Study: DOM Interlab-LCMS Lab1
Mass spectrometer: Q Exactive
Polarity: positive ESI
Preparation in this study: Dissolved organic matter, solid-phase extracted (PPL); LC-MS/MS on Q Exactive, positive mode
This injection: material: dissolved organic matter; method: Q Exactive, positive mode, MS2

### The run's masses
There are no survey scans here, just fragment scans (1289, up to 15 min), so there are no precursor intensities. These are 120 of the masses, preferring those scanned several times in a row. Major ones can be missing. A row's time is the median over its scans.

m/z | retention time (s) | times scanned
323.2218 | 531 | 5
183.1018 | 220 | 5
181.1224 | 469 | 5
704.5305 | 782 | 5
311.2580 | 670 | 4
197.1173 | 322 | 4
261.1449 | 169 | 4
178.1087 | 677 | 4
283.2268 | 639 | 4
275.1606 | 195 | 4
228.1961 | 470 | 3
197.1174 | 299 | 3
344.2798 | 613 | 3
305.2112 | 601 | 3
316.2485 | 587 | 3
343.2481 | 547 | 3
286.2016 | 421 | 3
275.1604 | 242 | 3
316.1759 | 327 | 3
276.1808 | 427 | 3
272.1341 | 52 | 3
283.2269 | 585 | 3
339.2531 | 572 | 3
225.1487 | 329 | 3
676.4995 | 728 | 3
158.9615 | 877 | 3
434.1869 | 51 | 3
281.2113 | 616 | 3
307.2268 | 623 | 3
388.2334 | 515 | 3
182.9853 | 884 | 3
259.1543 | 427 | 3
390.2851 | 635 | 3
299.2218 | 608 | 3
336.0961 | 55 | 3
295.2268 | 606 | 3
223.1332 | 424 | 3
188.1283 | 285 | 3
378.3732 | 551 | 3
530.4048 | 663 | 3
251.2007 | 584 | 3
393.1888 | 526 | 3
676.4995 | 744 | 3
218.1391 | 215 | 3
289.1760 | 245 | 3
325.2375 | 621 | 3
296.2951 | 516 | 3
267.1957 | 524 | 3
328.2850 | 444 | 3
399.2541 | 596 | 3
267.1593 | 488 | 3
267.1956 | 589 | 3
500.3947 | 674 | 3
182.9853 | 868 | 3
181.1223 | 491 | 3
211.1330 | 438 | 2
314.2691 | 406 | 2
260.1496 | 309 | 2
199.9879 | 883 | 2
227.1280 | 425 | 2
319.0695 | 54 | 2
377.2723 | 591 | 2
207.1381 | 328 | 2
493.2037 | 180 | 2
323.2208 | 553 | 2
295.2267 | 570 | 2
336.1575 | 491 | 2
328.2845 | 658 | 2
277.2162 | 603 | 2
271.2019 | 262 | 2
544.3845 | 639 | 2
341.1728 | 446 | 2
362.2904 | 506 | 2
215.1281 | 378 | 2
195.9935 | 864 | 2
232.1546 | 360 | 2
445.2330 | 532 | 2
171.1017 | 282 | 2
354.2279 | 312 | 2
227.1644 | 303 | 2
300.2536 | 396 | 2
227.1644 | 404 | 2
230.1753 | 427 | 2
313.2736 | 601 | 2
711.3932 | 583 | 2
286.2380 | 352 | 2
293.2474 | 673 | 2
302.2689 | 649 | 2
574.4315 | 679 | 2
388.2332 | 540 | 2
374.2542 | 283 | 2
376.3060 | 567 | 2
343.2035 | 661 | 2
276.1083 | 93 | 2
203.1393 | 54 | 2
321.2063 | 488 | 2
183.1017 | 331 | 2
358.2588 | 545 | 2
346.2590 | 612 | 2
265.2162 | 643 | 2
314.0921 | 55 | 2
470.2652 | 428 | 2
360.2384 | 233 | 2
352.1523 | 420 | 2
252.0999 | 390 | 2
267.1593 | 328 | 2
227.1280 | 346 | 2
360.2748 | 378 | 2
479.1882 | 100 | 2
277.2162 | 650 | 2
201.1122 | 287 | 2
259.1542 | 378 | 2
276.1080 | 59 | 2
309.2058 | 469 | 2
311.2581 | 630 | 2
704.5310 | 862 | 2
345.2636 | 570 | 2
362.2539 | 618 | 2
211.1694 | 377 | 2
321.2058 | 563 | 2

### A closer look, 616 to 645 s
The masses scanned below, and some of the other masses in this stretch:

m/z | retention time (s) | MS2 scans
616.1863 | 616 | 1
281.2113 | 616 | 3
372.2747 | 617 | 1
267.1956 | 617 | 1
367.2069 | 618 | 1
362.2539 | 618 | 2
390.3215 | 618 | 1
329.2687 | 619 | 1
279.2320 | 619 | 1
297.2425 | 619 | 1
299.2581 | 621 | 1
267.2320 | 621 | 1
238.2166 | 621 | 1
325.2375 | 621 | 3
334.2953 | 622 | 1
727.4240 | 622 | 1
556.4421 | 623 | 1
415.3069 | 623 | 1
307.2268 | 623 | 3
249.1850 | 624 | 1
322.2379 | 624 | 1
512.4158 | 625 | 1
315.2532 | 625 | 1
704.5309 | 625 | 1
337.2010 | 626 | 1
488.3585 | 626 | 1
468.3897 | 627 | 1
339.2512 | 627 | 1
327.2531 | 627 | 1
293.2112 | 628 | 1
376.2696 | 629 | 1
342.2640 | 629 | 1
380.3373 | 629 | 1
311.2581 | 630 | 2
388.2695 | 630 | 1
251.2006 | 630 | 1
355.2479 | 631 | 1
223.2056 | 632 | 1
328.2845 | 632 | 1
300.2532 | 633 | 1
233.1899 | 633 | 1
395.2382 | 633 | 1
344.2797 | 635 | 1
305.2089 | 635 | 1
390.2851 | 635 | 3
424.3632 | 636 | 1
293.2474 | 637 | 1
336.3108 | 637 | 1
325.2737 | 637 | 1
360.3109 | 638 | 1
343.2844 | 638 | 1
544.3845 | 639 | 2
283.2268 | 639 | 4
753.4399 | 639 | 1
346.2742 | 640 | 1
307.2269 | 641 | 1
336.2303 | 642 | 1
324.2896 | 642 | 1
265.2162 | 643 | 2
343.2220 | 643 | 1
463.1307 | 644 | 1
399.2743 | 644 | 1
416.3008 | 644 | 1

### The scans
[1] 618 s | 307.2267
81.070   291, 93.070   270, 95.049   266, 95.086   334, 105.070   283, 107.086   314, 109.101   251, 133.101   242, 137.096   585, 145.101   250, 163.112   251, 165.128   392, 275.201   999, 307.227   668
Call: Likely formula C19H30O3 ([M+H]+, ion C19H31O3+). Class: Fatty Acyls.
Assigned peaks:
- 81.070: C6H9+
- 93.070: C7H9+
- 95.049: C6H7O+
- 95.086: C7H11+
- 105.070: C8H9+
- 107.086: C8H11+
- 109.101: C8H13+
- 133.101: C10H13+
- 137.096: C9H13O+
- 145.101: C11H13+
- 163.112: C11H15O+
- 165.128: C11H17O+
- 275.201: C18H27O2+
- 307.227: C19H31O3+ precursor

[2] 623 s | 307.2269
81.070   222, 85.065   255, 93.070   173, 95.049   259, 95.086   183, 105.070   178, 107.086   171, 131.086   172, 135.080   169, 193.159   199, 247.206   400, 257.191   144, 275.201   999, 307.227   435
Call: Likely formula C19H30O3 ([M+H]+, ion C19H31O3+).
Assigned peaks:
- 81.070: C6H9+
- 85.065: C5H9O+
- 93.070: C7H9+
- 95.049: C6H7O+
- 95.086: C7H11+
- 105.070: C8H9+
- 107.086: C8H11+
- 131.086: C10H11+
- 135.080: C9H11O+
- 193.159: C13H21O+
- 247.206: C17H27O+
- 257.191: C18H25O+
- 275.201: C18H27O2+
- 307.227: C19H31O3+ precursor

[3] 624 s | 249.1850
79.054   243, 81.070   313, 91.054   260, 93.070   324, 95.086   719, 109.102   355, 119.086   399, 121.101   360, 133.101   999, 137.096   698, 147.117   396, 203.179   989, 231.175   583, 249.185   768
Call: Ion formula C16H25O2+; adduct and structure open. Possibly formed in the source.
Assigned peaks:
- 79.054: C6H7+
- 81.070: C6H9+
- 91.054: C7H7+
- 93.070: C7H9+
- 95.086: C7H11+
- 109.102: C8H13+
- 119.086: C9H11+
- 133.101: C10H13+
- 137.096: C9H13O+
- 147.117: C11H15+
- 203.179: C15H23+
- 231.175: C16H23O+
- 249.185: C16H25O2+ precursor

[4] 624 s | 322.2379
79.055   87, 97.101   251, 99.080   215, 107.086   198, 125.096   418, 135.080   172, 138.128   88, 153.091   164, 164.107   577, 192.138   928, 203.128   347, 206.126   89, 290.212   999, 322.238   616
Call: Likely formula C19H31NO3 ([M+H]+, ion C19H32NO3+). Class: Organooxygen compounds.
Assigned peaks:
- 79.055: C6H7+
- 97.101: C7H13+
- 99.080: C6H11O+
- 107.086: C8H11+
- 125.096: C8H13O+
- 135.080: C9H11O+
- 138.128: C9H16N+
- 153.091: C9H13O2+
- 164.107: C10H14NO+
- 192.138: C12H18NO+
- 290.212: C18H28NO2+
- 322.238: C19H32NO3+ precursor

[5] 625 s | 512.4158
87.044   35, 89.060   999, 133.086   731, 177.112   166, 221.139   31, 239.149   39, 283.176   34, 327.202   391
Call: Likely formula C26H54O8 ([M+NH4]+, ion C26H58NO8+). Class: Organooxygen compounds.
Assigned peaks:
- 89.060: C4H9O2+
- 133.086: C6H13O3+
- 177.112: C8H17O4+
- 327.202: C14H31O8+

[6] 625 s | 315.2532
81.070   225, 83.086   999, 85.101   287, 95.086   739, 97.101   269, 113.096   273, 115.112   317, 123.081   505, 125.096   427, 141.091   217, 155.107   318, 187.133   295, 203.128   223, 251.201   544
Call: Likely formula C18H34O4 ([M+H]+, ion C18H35O4+).
Assigned peaks:
- 81.070: C6H9+
- 83.086: C6H11+
- 85.101: C6H13+
- 95.086: C7H11+
- 97.101: C7H13+
- 113.096: C7H13O+
- 115.112: C7H15O+
- 123.081: C8H11O+
- 125.096: C8H13O+
- 141.091: C8H13O2+
- 155.107: C9H15O2+
- 187.133: C10H19O3+
- 203.128: C10H19O4+
- 251.201: C16H27O2+

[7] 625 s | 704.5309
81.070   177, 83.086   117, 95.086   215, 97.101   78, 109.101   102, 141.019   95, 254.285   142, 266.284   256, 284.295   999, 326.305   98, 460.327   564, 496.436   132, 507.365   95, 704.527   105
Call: [M+H]+ of C38H73NO10; a weak lead is Alpha-Galactouronosylceramide II, CCCCCCCCCCCCCCCC(O)C(COC1OC(C(=O)O)C(O)C(O)C1O)NC(=O)C(O)CCCCCCCCCCCC or something close to it.
Assigned peaks:
- 81.070: C6H9+
- 83.086: C6H11+
- 95.086: C7H11+
- 97.101: C7H13+
- 109.101: C8H13+
- 141.019: C6H5O4+
- 254.285: C17H36N+
- 266.284: C18H36N+
- 284.295: C18H38NO+
- 326.305: C20H40NO2+
- 460.327: C24H46NO7+
- 496.436: C30H58NO4+
- 704.527: C38H74NO10+ precursor

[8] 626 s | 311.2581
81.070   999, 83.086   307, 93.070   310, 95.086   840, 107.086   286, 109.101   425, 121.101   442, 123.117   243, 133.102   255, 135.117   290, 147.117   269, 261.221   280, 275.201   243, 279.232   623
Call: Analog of FA 20:2; mass difference +1.9793, +O -CH2. Ion C19H35O3+, neutral C19H34O3. Treat the relationship as a lead only.
Assigned peaks:
- 81.070: C6H9+
- 83.086: C6H11+
- 93.070: C7H9+
- 95.086: C7H11+
- 107.086: C8H11+
- 109.101: C8H13+
- 123.117: C9H15+
- 133.102: C10H13+
- 135.117: C10H15+
- 147.117: C11H15+

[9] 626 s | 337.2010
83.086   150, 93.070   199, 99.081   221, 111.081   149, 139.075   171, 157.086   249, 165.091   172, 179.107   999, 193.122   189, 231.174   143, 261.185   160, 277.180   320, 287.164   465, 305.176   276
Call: Ion formula C19H29O5+; adduct and structure open.
Assigned peaks:
- 83.086: C6H11+
- 93.070: C7H9+
- 99.081: C6H11O+
- 111.081: C7H11O+
- 139.075: C8H11O2+
- 157.086: C8H13O3+
- 165.091: C10H13O2+
- 179.107: C11H15O2+
- 193.122: C12H17O2+
- 231.174: C16H23O+
- 261.185: C17H25O2+
- 277.180: C17H25O3+
- 287.164: C18H23O3+
- 305.176: C18H25O4+

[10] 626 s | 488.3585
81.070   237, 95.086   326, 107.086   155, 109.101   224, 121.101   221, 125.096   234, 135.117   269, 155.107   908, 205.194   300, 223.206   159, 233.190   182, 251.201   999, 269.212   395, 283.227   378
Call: Candidate ion formulas, none certain: C26H50NO7+, score 0.78. Under C26H50NO7+: assigned product ions: 283.227 C17H31O3+, 269.212 C16H29O3+, 251.201 C16H27O2+, 233.190 C16H25O+, 223.206 C15H27O+, 205.194 C15H25+, 155.107 C9H15O2+, 135.117 C10H15+, 125.096 C8H13O+, 109.101 C8H13+, 107.086 C8H11+, 95.086 C7H11+, 81.070 C6H9+.

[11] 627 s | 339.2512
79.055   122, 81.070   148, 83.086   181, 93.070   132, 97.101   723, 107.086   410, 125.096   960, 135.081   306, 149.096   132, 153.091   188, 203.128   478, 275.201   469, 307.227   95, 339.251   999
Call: Low-mass fragments fit 149.096 C10H13O+, 135.081 C9H11O+, 125.096 C8H13O+, 107.086 C8H11+, 97.101 C7H13+, 93.070 C7H9+, 83.086 C6H11+, 81.070 C6H9+, 79.055 C6H7+.

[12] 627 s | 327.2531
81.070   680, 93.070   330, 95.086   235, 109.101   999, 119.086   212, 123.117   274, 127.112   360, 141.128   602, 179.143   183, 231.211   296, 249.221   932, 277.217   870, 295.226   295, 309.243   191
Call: Likely formula C19H34O4 ([M+H]+, ion C19H35O4+).
Assigned peaks:
- 81.070: C6H9+
- 93.070: C7H9+
- 95.086: C7H11+
- 109.101: C8H13+
- 119.086: C9H11+
- 123.117: C9H15+
- 127.112: C8H15O+
- 141.128: C9H17O+
- 179.143: C12H19O+
- 231.211: C17H27+
- 249.221: C17H29O+
- 277.217: C18H29O2+
- 295.226: C18H31O3+
- 309.243: C19H33O3+

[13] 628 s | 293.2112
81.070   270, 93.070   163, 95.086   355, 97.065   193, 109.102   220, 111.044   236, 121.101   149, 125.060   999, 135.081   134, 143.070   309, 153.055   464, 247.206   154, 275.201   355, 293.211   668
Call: Ion formula C18H29O3+; adduct and structure open.
Assigned peaks:
- 81.070: C6H9+
- 93.070: C7H9+
- 95.086: C7H11+
- 97.065: C6H9O+
- 109.102: C8H13+
- 111.044: C6H7O2+
- 125.060: C7H9O2+
- 135.081: C9H11O+
- 143.070: C7H11O3+
- 153.055: C8H9O3+
- 247.206: C17H27O+
- 275.201: C18H27O2+
- 293.211: C18H29O3+ precursor

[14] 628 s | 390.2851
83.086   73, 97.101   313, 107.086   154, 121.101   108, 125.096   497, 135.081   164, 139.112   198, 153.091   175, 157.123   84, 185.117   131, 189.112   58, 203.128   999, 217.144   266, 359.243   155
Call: Ion formula C20H40NO6+; adduct and structure open. Class: Fatty Acyls.
Assigned peaks:
- 83.086: C6H11+
- 97.101: C7H13+
- 107.086: C8H11+
- 125.096: C8H13O+
- 135.081: C9H11O+
- 139.112: C9H15O+
- 153.091: C9H13O2+
- 157.123: C9H17O2+
- 185.117: C10H17O3+
- 189.112: C9H17O4+
- 203.128: C10H19O4+
- 217.144: C11H21O4+
- 359.243: C19H35O6+

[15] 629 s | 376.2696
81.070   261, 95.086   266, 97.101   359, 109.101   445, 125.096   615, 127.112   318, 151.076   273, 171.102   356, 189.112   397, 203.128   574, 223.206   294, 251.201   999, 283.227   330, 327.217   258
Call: Ion formula C19H38NO6+; adduct and structure open.
Assigned peaks:
- 81.070: C6H9+
- 95.086: C7H11+
- 97.101: C7H13+
- 109.101: C8H13+
- 125.096: C8H13O+
- 127.112: C8H15O+
- 151.076: C9H11O2+
- 171.102: C9H15O3+
- 189.112: C9H17O4+
- 203.128: C10H19O4+
- 223.206: C15H27O+
- 251.201: C16H27O2+
- 283.227: C17H31O3+
- 327.217: C18H31O5+

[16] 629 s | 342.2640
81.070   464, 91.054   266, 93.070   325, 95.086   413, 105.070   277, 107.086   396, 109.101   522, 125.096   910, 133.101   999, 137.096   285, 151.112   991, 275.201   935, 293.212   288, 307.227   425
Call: Ion formula C19H36NO4+; adduct and structure open. Class: Fatty Acyls.
Assigned peaks:
- 81.070: C6H9+
- 91.054: C7H7+
- 93.070: C7H9+
- 95.086: C7H11+
- 105.070: C8H9+
- 107.086: C8H11+
- 109.101: C8H13+
- 125.096: C8H13O+
- 133.101: C10H13+
- 137.096: C9H13O+
- 151.112: C10H15O+
- 275.201: C18H27O2+
- 293.212: C18H29O3+
- 307.227: C19H31O3+

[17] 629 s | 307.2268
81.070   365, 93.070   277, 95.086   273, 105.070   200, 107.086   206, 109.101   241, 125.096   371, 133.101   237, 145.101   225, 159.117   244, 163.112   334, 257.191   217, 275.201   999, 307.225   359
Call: Ion formula C19H31O3+; adduct and structure open.
Assigned peaks:
- 81.070: C6H9+
- 93.070: C7H9+
- 95.086: C7H11+
- 105.070: C8H9+
- 107.086: C8H11+
- 109.101: C8H13+
- 125.096: C8H13O+
- 133.101: C10H13+
- 145.101: C11H13+
- 159.117: C12H15+
- 163.112: C11H15O+
- 257.191: C18H25O+
- 275.201: C18H27O2+
- 307.225: C19H31O3+ precursor

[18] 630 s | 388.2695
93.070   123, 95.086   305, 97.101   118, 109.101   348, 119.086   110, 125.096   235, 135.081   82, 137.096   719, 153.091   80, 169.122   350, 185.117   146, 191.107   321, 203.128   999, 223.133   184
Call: Likely formula C20H34O6 ([M+NH4]+, ion C20H38NO6+).
Assigned peaks:
- 93.070: C7H9+
- 95.086: C7H11+
- 97.101: C7H13+
- 109.101: C8H13+
- 119.086: C9H11+
- 125.096: C8H13O+
- 135.081: C9H11O+
- 137.096: C9H13O+
- 153.091: C9H13O2+
- 169.122: C10H17O2+
- 185.117: C10H17O3+
- 191.107: C12H15O2+
- 203.128: C10H19O4+

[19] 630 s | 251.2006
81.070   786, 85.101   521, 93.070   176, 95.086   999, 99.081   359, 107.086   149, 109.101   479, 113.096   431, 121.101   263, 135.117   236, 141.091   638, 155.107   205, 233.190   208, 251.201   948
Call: Ion formula C16H27O2+; adduct and structure open.
Assigned peaks:
- 81.070: C6H9+
- 85.101: C6H13+
- 93.070: C7H9+
- 95.086: C7H11+
- 99.081: C6H11O+
- 107.086: C8H11+
- 109.101: C8H13+
- 113.096: C7H13O+
- 135.117: C10H15+
- 141.091: C8H13O2+
- 155.107: C9H15O2+
- 233.190: C16H25O+
- 251.201: C16H27O2+ precursor

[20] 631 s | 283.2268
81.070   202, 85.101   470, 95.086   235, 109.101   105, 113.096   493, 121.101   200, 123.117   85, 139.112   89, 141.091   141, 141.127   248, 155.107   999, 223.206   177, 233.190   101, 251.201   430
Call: Ion formula C17H31O3+; adduct and structure open.
Assigned peaks:
- 81.070: C6H9+
- 85.101: C6H13+
- 95.086: C7H11+
- 109.101: C8H13+
- 113.096: C7H13O+
- 123.117: C9H15+
- 139.112: C9H15O+
- 141.091: C8H13O2+
- 141.127: C9H17O+
- 155.107: C9H15O2+
- 223.206: C15H27O+
- 233.190: C16H25O+
- 251.201: C16H27O2+

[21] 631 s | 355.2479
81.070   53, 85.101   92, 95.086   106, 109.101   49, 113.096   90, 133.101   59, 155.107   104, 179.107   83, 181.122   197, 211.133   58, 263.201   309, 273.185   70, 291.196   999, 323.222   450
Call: Likely formula C20H34O5 ([M+H]+, ion C20H35O5+).
Assigned peaks:
- 81.070: C6H9+
- 85.101: C6H13+
- 95.086: C7H11+
- 109.101: C8H13+
- 113.096: C7H13O+
- 133.101: C10H13+
- 155.107: C9H15O2+
- 179.107: C11H15O2+
- 181.122: C11H17O2+
- 211.133: C12H19O3+
- 263.201: C17H27O2+
- 273.185: C18H25O2+
- 291.196: C18H27O3+
- 323.222: C19H31O4+

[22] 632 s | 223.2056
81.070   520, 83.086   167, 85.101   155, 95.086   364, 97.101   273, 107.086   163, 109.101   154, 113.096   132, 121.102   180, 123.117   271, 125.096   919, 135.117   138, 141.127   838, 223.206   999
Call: Ion formula C15H27O+; adduct and structure open.
Assigned peaks:
- 81.070: C6H9+
- 83.086: C6H11+
- 85.101: C6H13+
- 95.086: C7H11+
- 97.101: C7H13+
- 107.086: C8H11+
- 109.101: C8H13+
- 113.096: C7H13O+
- 123.117: C9H15+
- 125.096: C8H13O+
- 135.117: C10H15+
- 141.127: C9H17O+
- 223.206: C15H27O+ precursor

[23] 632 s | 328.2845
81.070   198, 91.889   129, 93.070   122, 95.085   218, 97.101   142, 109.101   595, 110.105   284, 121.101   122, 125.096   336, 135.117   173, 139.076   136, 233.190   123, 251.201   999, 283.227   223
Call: Ion formula C19H38NO3+; adduct and structure open.
Assigned peaks:
- 81.070: C6H9+
- 93.070: C7H9+
- 95.085: C7H11+
- 97.101: C7H13+
- 109.101: C8H13+
- 125.096: C8H13O+
- 135.117: C10H15+
- 139.076: C8H11O2+
- 233.190: C16H25O+
- 251.201: C16H27O2+
- 283.227: C17H31O3+

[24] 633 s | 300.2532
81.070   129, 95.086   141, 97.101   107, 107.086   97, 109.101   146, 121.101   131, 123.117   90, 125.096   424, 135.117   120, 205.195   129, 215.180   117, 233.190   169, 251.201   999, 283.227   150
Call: Ion formula C17H34NO3+; adduct and structure open.
Assigned peaks:
- 81.070: C6H9+
- 95.086: C7H11+
- 97.101: C7H13+
- 107.086: C8H11+
- 109.101: C8H13+
- 123.117: C9H15+
- 125.096: C8H13O+
- 135.117: C10H15+
- 205.195: C15H25+
- 215.180: C16H23+
- 233.190: C16H25O+
- 251.201: C16H27O2+
- 283.227: C17H31O3+

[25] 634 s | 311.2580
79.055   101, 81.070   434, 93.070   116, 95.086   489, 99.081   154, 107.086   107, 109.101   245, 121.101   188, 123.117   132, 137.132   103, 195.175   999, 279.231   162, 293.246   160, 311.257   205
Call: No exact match. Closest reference: FA 18:3;O ([M+H]+ 295.2268), shifted by +16.0313 (+CH4). Likely C19H34O3, observed as [M+H]+. The scaffold is a hypothesis.
Assigned peaks:
- 79.055: C6H7+
- 81.070: C6H9+
- 93.070: C7H9+
- 95.086: C7H11+
- 99.081: C6H11O+
- 107.086: C8H11+
- 109.101: C8H13+
- 123.117: C9H15+
- 137.132: C10H17+
- 195.175: C13H23O+
- 311.257: C19H35O3+ precursor

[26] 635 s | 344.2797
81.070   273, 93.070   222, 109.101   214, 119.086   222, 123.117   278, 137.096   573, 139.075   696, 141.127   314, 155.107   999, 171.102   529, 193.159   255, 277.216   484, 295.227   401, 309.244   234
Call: Ion formula C19H38NO4+; adduct and structure open.
Assigned peaks:
- 81.070: C6H9+
- 93.070: C7H9+
- 109.101: C8H13+
- 119.086: C9H11+
- 123.117: C9H15+
- 137.096: C9H13O+
- 139.075: C8H11O2+
- 141.127: C9H17O+
- 155.107: C9H15O2+
- 171.102: C9H15O3+
- 277.216: C18H29O2+
- 295.227: C18H31O3+
- 309.244: C19H33O3+

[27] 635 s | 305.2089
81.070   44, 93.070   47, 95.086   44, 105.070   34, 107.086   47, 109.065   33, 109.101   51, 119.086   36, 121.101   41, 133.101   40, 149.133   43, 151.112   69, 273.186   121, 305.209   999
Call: Ion formula C17H30NaO3+; adduct and structure open. This ion alone may not settle the call.
Assigned peaks:
- 81.070: C6H9+
- 93.070: C7H9+
- 95.086: C7H11+
- 105.070: C8H9+
- 107.086: C8H11+
- 109.065: C7H9O+
- 109.101: C8H13+
- 119.086: C9H11+
- 133.101: C10H13+
- 149.133: C11H17+
- 151.112: C10H15O+
- 305.209: C17H30NaO3+ precursor

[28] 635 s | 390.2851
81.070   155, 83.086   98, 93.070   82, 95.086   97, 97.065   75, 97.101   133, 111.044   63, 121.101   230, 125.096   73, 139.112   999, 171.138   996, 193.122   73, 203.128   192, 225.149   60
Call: Likely formula C20H36O6 ([M+NH4]+, ion C20H40NO6+).
Assigned peaks:
- 81.070: C6H9+
- 83.086: C6H11+
- 93.070: C7H9+
- 95.086: C7H11+
- 97.065: C6H9O+
- 97.101: C7H13+
- 111.044: C6H7O2+
- 125.096: C8H13O+
- 139.112: C9H15O+
- 171.138: C10H19O2+
- 193.122: C12H17O2+
- 203.128: C10H19O4+

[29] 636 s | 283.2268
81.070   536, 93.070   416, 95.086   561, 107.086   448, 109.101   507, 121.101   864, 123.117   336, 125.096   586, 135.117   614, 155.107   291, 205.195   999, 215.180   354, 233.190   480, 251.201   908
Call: Level 3: related to FA 15:1 methyl ester, with +CO (+27.9949 Da). Likely C17H30O3, observed as [M+H]+. The link is tentative.
Assigned peaks:
- 81.070: C6H9+
- 93.070: C7H9+
- 95.086: C7H11+
- 107.086: C8H11+
- 109.101: C8H13+
- 123.117: C9H15+
- 125.096: C8H13O+
- 135.117: C10H15+
- 155.107: C9H15O2+
- 205.195: C15H25+
- 233.190: C16H25O+
- 251.201: C16H27O2+

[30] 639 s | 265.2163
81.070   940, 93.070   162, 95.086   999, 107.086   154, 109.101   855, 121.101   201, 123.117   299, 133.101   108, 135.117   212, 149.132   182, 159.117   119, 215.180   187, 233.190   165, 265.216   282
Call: Appears at about the same time as scan 29, and together they fit one molecule, C17H30O3, as [M+H]+ there and [M+H-H2O]+ here. That would make the ion C17H29O2+.
Assigned peaks:
- 81.070: C6H9+
- 93.070: C7H9+
- 95.086: C7H11+
- 107.086: C8H11+
- 109.101: C8H13+
- 123.117: C9H15+
- 133.101: C10H13+
- 135.117: C10H15+
- 149.132: C11H17+
- 215.180: C16H23+
- 233.190: C16H25O+
- 265.216: C17H29O2+ precursor

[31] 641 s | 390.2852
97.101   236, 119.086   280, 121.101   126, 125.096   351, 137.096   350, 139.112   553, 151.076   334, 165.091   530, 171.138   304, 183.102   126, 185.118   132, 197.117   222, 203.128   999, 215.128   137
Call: Likely formula C20H36O6 ([M+NH4]+, ion C20H40NO6+). Class: Fatty Acyls.
Assigned peaks:
- 97.101: C7H13+
- 119.086: C9H11+
- 125.096: C8H13O+
- 137.096: C9H13O+
- 139.112: C9H15O+
- 151.076: C9H11O2+
- 165.091: C10H13O2+
- 171.138: C10H19O2+
- 183.102: C10H15O3+
- 185.118: C10H17O3+
- 197.117: C11H17O3+
- 203.128: C10H19O4+
- 215.128: C11H19O4+

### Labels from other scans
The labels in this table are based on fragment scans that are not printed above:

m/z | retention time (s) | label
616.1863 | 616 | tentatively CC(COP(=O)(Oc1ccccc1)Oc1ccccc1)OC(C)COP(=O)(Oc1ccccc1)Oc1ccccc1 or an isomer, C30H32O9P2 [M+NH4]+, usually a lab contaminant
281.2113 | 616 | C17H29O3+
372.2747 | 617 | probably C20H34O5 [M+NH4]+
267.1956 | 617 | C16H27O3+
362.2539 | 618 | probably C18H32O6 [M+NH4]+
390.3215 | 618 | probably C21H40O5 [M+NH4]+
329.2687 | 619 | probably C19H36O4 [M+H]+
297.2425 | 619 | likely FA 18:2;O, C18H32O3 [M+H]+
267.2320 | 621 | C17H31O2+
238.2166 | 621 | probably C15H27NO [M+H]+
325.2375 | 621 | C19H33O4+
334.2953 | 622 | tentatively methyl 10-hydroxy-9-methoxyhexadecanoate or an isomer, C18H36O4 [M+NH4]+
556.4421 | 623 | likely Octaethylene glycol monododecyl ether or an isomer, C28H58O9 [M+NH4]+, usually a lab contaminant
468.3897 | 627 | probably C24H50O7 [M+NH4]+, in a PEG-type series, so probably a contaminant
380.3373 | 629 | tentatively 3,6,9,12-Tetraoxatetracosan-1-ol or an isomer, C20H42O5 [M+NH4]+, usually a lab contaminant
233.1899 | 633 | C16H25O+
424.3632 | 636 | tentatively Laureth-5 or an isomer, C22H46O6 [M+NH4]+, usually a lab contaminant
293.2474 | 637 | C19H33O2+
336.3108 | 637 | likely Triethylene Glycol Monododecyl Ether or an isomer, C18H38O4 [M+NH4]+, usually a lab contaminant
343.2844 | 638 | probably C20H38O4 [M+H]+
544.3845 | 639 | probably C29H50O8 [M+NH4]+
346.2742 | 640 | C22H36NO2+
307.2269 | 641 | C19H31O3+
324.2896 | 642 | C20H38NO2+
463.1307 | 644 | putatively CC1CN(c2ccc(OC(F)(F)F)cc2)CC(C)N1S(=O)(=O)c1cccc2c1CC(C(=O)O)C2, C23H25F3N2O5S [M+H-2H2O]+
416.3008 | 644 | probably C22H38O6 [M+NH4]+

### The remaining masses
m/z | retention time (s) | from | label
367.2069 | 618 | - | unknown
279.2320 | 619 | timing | probably [M+H-H2O]+ of the molecule that gives 297.2425 (likely FA 18:2;O)
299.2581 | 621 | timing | probably [M+H-H2O]+ of the molecule that gives 334.2953 (tentatively methyl 10-hydroxy-9-methoxyhexadecanoate or an isomer)
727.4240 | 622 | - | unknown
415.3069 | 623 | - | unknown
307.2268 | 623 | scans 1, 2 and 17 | probably C19H30O3 [M+H]+
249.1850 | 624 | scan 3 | C16H25O2+
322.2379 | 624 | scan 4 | probably C19H31NO3 [M+H]+
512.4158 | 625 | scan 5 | probably C26H54O8 [M+NH4]+, in a PEG-type series, so probably a contaminant
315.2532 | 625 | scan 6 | probably C18H34O4 [M+H]+
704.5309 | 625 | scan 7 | tentatively Alpha-Galactouronosylceramide II or an isomer, C38H73NO10 [M+H]+
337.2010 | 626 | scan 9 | C19H29O5+
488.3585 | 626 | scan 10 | unknown
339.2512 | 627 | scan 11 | unknown
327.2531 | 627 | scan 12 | probably C19H34O4 [M+H]+
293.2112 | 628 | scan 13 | C18H29O3+
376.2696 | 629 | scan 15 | C19H38NO6+
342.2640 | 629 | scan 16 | C19H36NO4+
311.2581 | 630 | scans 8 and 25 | probably C19H34O3 [M+H]+
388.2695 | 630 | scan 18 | probably C20H34O6 [M+NH4]+
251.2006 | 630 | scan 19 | C16H27O2+
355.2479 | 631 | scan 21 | probably C20H34O5 [M+H]+
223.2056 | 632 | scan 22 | C15H27O+
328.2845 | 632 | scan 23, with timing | probably [M+NH4]+ of the molecule that gives 311.2581 (C19H34O3)
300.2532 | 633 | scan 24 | C17H34NO3+
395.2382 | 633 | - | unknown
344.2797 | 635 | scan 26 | C19H38NO4+
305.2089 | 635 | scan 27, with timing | probably [M+Na]+ of the molecule that gives 283.2268 (C17H30O3)
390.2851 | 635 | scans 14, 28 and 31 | probably C20H36O6 [M+NH4]+
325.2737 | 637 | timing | probably [M+H-H2O]+ of the molecule that gives 343.2844 (C20H38O4)
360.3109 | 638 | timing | probably [M+NH4]+ of the molecule that gives 343.2844 (C20H38O4)
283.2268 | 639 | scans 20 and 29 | probably C17H30O3 [M+H]+
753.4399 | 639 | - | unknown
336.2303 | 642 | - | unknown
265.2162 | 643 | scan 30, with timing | probably [M+H-H2O]+ of the molecule that gives 283.2268 (C17H30O3)
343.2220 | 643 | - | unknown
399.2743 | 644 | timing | probably [M+H]+ of the molecule that gives 416.3008 (C22H38O6)

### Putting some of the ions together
- At 619 s, 2 masses probably come from one molecule, likely FA 18:2;O (C18H32O3): 297.2425 [M+H]+ and 279.2320 [M+H-H2O]+.
- At 622 s, 2 masses probably come from one molecule, tentatively methyl 10-hydroxy-9-methoxyhexadecanoate or an isomer (C18H36O4): 334.2953 [M+NH4]+ and 299.2581 [M+H-H2O]+.
- At 630 s, 2 masses probably come from one molecule, C19H34O3: 311.2581 [M+H]+ and 328.2845 [M+NH4]+.
- At 638 s, 3 masses probably come from one molecule, C20H38O4: 343.2844 [M+H]+, 360.3109 [M+NH4]+ and 325.2737 [M+H-H2O]+.
- At 639 s, 3 masses probably come from one molecule, C17H30O3: 283.2268 [M+H]+, 305.2089 [M+Na]+ and 265.2162 [M+H-H2O]+.
- At 644 s, 2 masses probably come from one molecule, C22H38O6: 416.3008 [M+NH4]+ and 399.2743 [M+H]+.